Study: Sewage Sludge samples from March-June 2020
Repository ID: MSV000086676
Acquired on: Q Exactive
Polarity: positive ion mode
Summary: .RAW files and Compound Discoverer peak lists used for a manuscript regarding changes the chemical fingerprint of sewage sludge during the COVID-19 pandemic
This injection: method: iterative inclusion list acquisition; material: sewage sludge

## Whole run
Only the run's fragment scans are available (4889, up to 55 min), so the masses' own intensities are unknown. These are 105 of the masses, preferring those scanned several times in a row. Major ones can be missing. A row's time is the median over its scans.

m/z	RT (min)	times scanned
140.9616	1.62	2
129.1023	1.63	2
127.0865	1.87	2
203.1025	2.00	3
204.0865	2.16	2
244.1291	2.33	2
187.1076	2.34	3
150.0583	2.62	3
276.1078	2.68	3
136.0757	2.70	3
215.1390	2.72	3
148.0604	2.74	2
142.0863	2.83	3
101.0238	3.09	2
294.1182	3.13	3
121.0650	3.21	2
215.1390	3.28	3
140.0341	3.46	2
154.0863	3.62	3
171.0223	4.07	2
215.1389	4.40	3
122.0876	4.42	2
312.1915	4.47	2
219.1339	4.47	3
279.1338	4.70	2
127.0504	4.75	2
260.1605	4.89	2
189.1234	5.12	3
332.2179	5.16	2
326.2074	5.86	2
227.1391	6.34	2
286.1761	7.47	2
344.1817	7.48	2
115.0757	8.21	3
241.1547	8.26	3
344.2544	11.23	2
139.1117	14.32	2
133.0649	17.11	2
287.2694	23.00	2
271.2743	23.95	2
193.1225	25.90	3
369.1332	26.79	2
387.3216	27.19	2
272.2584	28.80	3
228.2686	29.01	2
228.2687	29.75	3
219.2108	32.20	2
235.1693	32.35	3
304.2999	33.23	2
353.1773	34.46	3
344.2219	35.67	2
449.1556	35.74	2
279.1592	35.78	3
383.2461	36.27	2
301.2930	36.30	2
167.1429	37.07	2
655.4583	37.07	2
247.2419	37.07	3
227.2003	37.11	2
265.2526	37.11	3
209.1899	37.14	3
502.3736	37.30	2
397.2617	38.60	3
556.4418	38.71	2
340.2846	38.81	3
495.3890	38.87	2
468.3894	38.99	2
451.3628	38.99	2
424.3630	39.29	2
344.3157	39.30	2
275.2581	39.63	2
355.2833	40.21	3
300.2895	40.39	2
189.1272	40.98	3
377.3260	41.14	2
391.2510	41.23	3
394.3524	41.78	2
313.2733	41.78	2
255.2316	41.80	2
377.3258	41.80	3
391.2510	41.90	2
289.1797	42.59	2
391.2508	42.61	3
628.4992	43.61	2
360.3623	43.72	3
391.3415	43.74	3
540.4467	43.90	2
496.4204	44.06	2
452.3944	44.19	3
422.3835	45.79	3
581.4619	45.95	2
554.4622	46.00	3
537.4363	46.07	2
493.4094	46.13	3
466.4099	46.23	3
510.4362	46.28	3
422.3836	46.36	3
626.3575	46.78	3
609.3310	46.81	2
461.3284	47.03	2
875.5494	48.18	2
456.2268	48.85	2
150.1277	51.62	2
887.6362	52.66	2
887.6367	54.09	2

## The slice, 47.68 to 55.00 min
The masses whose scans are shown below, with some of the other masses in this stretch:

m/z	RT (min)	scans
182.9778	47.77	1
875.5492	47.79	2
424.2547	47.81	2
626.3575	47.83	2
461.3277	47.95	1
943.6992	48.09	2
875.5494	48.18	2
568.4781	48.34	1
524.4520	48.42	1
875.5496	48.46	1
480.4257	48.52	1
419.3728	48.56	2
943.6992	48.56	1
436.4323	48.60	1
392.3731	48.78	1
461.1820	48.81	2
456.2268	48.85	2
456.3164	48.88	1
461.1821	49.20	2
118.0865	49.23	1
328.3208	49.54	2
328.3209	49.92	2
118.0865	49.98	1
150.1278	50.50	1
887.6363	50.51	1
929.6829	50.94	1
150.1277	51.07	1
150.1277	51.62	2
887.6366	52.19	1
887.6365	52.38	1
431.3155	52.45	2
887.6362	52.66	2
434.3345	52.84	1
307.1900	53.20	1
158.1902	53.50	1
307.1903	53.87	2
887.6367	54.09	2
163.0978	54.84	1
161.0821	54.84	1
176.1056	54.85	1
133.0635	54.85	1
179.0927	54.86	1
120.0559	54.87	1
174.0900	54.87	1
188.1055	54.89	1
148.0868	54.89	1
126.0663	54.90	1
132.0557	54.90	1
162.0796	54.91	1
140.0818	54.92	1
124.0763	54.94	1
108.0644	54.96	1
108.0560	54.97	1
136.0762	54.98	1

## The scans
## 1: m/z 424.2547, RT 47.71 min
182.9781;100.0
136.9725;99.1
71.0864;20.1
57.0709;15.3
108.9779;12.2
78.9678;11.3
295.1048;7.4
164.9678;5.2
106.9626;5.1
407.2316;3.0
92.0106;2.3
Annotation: Likely formula C20H38O4S2 ([M+NH4]+, ion C20H42NO4S2+). (p = 0.93).
Structure candidates for C20H38O4S2 [M+NH4]+, most likely first: CCCCC(CC)COC(=O)CSSCC(=O)OCC(CC)CCCC 0.21; CC(C)CCCCCOC(=O)CSSCC(=O)OCCCCCC(C)C 0.07; octyl 2-[(2-octoxy-2-oxoethyl)disulfanyl]acetate, CCCCCCCCOC(=O)CSSCC(=O)OCCCCCCCC 0.04; CCCCCC(CC)OC(=O)CSSCC(=O)OC(CC)CCCCC 0.04; not listed 0.64
Assigned peaks: 295.1048 C12H23O4S2+; 182.9781 C4H7O4S2+; 164.9678 C4H5O3S2+; 136.9725 C3H5O2S2+; 108.9779 C2H5OS2+; 106.9626 C2H3OS2+; 78.9678 CH3S2+; 71.0864 C5H11+; 57.0709 C4H9+

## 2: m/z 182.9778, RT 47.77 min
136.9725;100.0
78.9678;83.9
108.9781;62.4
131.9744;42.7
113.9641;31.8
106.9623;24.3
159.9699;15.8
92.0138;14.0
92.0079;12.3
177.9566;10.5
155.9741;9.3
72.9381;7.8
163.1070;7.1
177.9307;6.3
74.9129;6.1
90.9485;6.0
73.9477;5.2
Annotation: Likely formula C4H6O4S2 ([M+H]+, ion C4H7O4S2+). (p = 0.93). Class: Carboxylic acids and derivatives.
Structure candidates for C4H6O4S2 [M+H]+, most likely first: 2-(carboxymethyldisulfanyl)acetic acid, O=C(O)CSSCC(=O)O 0.39; not listed 0.61
Assigned peaks: 136.9725 C3H5O2S2+ loss of CH2O2; 108.9781 C2H5OS2+ loss of C2H2O3; 106.9623 C2H3OS2+ loss of C2H4O3; 78.9678 CH3S2+

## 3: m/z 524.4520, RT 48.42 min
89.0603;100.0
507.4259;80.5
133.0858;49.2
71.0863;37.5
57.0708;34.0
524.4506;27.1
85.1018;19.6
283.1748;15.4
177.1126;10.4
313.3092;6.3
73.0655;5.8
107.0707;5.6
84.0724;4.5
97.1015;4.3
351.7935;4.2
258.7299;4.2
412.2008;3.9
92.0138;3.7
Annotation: Likely formula C28H58O7 ([M+NH4]+, ion C28H62NO7+). (p = 0.98). Class: Organooxygen compounds.
Assigned peaks: 524.4506 C28H62NO7+ precursor; 107.0707 C4H11O3+; 97.1015 C7H13+; 85.1018 C6H13+; 73.0655 C4H9O+; 71.0863 C5H11+; 57.0708 C4H9+

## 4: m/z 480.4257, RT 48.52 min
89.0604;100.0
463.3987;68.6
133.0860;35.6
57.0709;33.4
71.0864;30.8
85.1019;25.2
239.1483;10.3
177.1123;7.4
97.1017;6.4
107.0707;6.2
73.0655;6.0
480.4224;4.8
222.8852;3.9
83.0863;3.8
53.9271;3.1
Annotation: Likely formula C26H54O6 ([M+NH4]+, ion C26H58NO6+). (p = 0.97). Class: Organooxygen compounds.
Assigned peaks: 480.4224 C26H58NO6+ precursor; 107.0707 C4H11O3+; 97.1017 C7H13+; 85.1019 C6H13+; 73.0655 C4H9O+; 71.0864 C5H11+; 57.0709 C4H9+

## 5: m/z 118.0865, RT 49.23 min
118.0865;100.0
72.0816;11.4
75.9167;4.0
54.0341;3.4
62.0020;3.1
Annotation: Composition C5H12NO2+; not identified further. (p = 1.00). Class: Carboxylic acids and derivatives.
Assigned peaks: 118.0865 C5H12NO2+ precursor; 72.0816 C4H10N+ loss of CH2O2; 54.0341 C3H4N+

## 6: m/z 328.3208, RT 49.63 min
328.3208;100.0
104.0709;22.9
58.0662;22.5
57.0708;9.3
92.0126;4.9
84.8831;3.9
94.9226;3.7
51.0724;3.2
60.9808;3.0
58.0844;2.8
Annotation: Composition C20H42NO2+; not identified further. (p = 1.00). Class: Carboxylic acids and derivatives.
Assigned peaks: 328.3208 C20H42NO2+ precursor; 104.0709 C4H10NO2+; 58.0662 C3H8N+; 57.0708 C4H9+

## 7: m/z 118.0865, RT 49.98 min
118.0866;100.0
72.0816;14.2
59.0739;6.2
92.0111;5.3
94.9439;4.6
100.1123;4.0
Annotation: Composition C5H12NO2+; not identified further. (p = 0.92). Class: Carboxylic acids and derivatives.
Assigned peaks: 118.0866 C5H12NO2+ precursor; 72.0816 C4H10N+ loss of CH2O2

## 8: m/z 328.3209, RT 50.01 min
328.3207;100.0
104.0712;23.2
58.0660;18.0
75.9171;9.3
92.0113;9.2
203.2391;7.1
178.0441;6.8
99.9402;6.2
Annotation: Composition C20H42NO2+; not identified further. (p = 0.99).
Structure candidates for C20H41NO2 [M+H]+, most likely first: N,N-Dimethylsphingosine, CCCCCCCCCCCCCC=CC(O)C(CO)N(C)C 0.08; 2-[[(2R)-hexadecan-2-yl]amino]butanoic acid, CCCCCCCCCCCCCCC(C)NC(CC)C(=O)O 0.04; not listed 0.88
Assigned peaks: 328.3207 C20H42NO2+ precursor; 104.0712 C4H10NO2+; 58.0660 C3H8N+

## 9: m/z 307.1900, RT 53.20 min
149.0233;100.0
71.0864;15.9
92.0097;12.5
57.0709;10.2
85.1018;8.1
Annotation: Likely formula C18H26O4 ([M+H]+, ion C18H27O4+). (p = 0.99). Class: Benzene and substituted derivatives.
Assigned peaks: 149.0233 C8H5O3+; 85.1018 C6H13+; 71.0864 C5H11+; 57.0709 C4H9+

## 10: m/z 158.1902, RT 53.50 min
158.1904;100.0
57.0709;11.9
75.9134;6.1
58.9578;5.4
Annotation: Composition C10H24N+; not identified further. (p = 1.00). Class: Organonitrogen compounds.
Assigned peaks: 158.1904 C10H24N+ precursor; 57.0709 C4H9+

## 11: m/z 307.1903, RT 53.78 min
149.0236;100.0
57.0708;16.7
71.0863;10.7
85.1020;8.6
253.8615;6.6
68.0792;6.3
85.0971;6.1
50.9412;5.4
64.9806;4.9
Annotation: Likely formula C18H26O4 ([M+H]+, ion C18H27O4+). (p = 0.97). Class: Benzene and substituted derivatives.
Assigned peaks: 149.0236 C8H5O3+; 85.1020 C6H13+; 71.0863 C5H11+; 57.0708 C4H9+

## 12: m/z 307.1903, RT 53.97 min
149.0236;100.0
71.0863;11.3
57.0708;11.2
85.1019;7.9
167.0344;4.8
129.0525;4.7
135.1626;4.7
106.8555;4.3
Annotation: Likely formula C18H26O4 ([M+H]+, ion C18H27O4+). (p = 0.99). Class: Benzene and substituted derivatives.
Assigned peaks: 167.0344 C8H7O4+; 149.0236 C8H5O3+; 85.1019 C6H13+; 71.0863 C5H11+; 57.0708 C4H9+

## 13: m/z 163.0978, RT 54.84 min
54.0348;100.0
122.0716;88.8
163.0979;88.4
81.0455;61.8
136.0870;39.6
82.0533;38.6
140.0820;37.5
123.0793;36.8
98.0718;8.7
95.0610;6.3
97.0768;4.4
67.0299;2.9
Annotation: Composition C8H11N4+; not identified further. (p = 1.00).
Assigned peaks: 163.0979 C8H11N4+ precursor; 136.0870 C7H10N3+ loss of HCN; 123.0793 C6H9N3+•; 122.0716 C6H8N3+ loss of C2H3N; 98.0718 C4H8N3+ loss of C4H3N; 97.0768 C5H9N2+ loss of C3H2N2; 95.0610 C5H7N2+ loss of C3H4N2; 81.0455 C4H5N2+ loss of C4H6N2; 54.0348 C3H4N+

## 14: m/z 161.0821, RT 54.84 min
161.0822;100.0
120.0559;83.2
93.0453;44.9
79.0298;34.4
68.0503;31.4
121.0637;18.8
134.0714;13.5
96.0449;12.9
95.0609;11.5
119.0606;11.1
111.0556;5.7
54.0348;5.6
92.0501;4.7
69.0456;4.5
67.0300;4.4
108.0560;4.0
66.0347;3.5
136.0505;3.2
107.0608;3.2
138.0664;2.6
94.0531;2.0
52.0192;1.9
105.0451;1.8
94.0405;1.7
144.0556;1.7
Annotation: Composition C8H9N4+; not identified further. (p = 1.00).
Assigned peaks: 161.0822 C8H9N4+ precursor; 134.0714 C7H8N3+ loss of HCN; 121.0637 C6H7N3+•; 120.0559 C6H6N3+ loss of C2H3N; 119.0606 C7H7N2+ loss of CH2N2; 108.0560 C5H6N3+ loss of C3H3N; 95.0609 C5H7N2+ loss of C3H2N2; 93.0453 C5H5N2+ loss of C3H4N2; 92.0501 C6H6N+ loss of C2H3N3; 79.0298 C4H3N2+ loss of C4H6N2; 69.0456 C3H5N2+ loss of C5H4N2; 68.0503 C4H6N+ loss of C4H3N3; 67.0300 C3H3N2+ loss of C5H6N2; 66.0347 C4H4N+ loss of C4H5N3; 54.0348 C3H4N+

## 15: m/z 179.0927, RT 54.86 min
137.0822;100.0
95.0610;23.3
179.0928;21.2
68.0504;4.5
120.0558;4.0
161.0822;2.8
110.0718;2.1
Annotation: Composition C8H11N4O+; not identified further. (p = 1.00).
Assigned peaks: 179.0928 C8H11N4O+ precursor; 137.0822 C6H9N4+ loss of C2H2O; 95.0610 C5H7N2+ loss of C3H4N2O; 68.0504 C4H6N+

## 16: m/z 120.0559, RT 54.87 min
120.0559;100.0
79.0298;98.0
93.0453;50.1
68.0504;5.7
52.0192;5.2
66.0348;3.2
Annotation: Composition C6H6N3+; not identified further. (p = 1.00).
Assigned peaks: 120.0559 C6H6N3+ precursor; 93.0453 C5H5N2+ loss of HCN; 79.0298 C4H3N2+ loss of C2H3N; 52.0192 C3H2N+ loss of C3H4N2

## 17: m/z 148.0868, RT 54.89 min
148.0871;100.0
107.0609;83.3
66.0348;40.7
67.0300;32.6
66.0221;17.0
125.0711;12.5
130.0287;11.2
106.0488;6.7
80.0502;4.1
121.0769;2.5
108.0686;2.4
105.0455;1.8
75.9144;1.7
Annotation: Composition C8H10N3+; not identified further. (p = 1.00).
Assigned peaks: 148.0871 C8H10N3+ precursor; 107.0609 C6H7N2+ loss of C2H3N; 80.0502 C5H6N+ loss of C3H4N2; 67.0300 C3H3N2+ loss of C5H7N; 66.0348 C4H4N+ loss of C4H6N2; 66.0221 C3H2N2+•

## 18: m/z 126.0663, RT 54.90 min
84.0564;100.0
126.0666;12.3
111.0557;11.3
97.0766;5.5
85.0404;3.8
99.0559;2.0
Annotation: Likely formula C5H7N3O ([M+H]+, ion C5H8N3O+). (p = 0.91).
Assigned peaks: 126.0666 C5H8N3O+ precursor; 84.0564 C3H6N3+ loss of C2H2O

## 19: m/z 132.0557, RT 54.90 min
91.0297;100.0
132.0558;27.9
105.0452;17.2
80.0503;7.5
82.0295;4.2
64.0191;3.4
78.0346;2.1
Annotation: Composition C7H6N3+; not identified further. (p = 1.00).
Assigned peaks: 132.0558 C7H6N3+ precursor; 105.0452 C6H5N2+ loss of HCN; 91.0297 C5H3N2+ loss of C2H3N

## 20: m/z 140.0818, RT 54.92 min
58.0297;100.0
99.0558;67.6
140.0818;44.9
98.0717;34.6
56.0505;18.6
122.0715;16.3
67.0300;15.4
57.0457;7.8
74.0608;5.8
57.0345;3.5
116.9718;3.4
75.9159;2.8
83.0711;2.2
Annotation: Composition C6H10N3O+; not identified further. (p = 1.00).
Assigned peaks: 140.0818 C6H10N3O+ precursor; 122.0715 C6H8N3+ loss of H2O; 99.0558 C4H7N2O+ loss of C2H3N; 98.0717 C4H8N3+ loss of C2H2O; 74.0608 C3H8NO+ loss of C3H2N2; 67.0300 C3H3N2+ loss of C3H7NO; 58.0297 C2H4NO+ loss of C4H6N2; 57.0457 C2H5N2+ loss of C4H5NO; 56.0505 C3H6N+ loss of C3H4N2O

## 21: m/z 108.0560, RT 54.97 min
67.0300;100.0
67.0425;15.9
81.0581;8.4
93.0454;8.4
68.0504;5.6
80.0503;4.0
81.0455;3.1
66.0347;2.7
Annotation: Composition C5H6N3+; not identified further. (p = 0.97).
Assigned peaks: 68.0504 C4H6N+ loss of CN2; 67.0300 C3H3N2+ loss of C2H3N

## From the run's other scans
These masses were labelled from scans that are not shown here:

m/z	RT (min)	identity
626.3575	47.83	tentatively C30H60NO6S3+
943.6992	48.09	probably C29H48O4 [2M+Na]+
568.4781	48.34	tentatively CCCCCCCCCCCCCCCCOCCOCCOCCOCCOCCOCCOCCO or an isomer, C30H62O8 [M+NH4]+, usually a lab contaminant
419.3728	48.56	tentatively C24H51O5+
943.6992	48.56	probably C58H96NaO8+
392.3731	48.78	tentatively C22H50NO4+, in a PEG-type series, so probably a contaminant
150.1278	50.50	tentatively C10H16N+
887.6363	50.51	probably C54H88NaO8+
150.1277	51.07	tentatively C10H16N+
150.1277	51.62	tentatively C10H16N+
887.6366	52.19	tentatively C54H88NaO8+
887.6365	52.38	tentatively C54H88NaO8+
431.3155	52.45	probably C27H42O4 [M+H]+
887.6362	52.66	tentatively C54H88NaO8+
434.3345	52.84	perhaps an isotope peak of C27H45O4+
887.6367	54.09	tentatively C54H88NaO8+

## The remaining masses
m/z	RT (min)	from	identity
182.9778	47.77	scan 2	probably C4H6O4S2 [M+H]+
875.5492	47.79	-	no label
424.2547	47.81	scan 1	probably C20H38O4S2 [M+NH4]+
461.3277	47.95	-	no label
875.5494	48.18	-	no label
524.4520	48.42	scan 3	probably C28H58O7 [M+NH4]+, in a PEG-type series, so probably a contaminant
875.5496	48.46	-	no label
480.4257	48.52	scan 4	probably C26H54O6 [M+NH4]+, in a PEG-type series, so probably a contaminant
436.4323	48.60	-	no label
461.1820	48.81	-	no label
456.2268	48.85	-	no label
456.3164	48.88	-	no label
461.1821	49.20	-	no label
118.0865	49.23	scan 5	C5H12NO2+
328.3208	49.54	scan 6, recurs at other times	C20H42NO2+ (perhaps background, or a peak's tail)
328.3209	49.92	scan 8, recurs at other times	C20H42NO2+ (perhaps background, or a peak's tail)
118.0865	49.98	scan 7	C5H12NO2+
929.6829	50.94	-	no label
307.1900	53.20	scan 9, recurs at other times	probably C18H26O4 [M+H]+ (perhaps background, or a peak's tail)
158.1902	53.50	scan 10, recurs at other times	C10H24N+ (perhaps background, or a peak's tail)
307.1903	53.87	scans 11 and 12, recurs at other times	probably C18H26O4 [M+H]+ (perhaps background, or a peak's tail)
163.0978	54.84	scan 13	C8H11N4+
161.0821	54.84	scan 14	C8H9N4+
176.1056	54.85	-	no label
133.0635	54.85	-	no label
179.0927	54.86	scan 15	C8H11N4O+
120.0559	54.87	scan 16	C6H6N3+
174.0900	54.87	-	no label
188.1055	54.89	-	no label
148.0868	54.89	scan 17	C8H10N3+
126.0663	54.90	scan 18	probably C5H7N3O [M+H]+
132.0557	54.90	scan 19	C7H6N3+
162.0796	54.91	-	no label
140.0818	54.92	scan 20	C6H10N3O+
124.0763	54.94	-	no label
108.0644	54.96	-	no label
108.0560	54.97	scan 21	C5H6N3+
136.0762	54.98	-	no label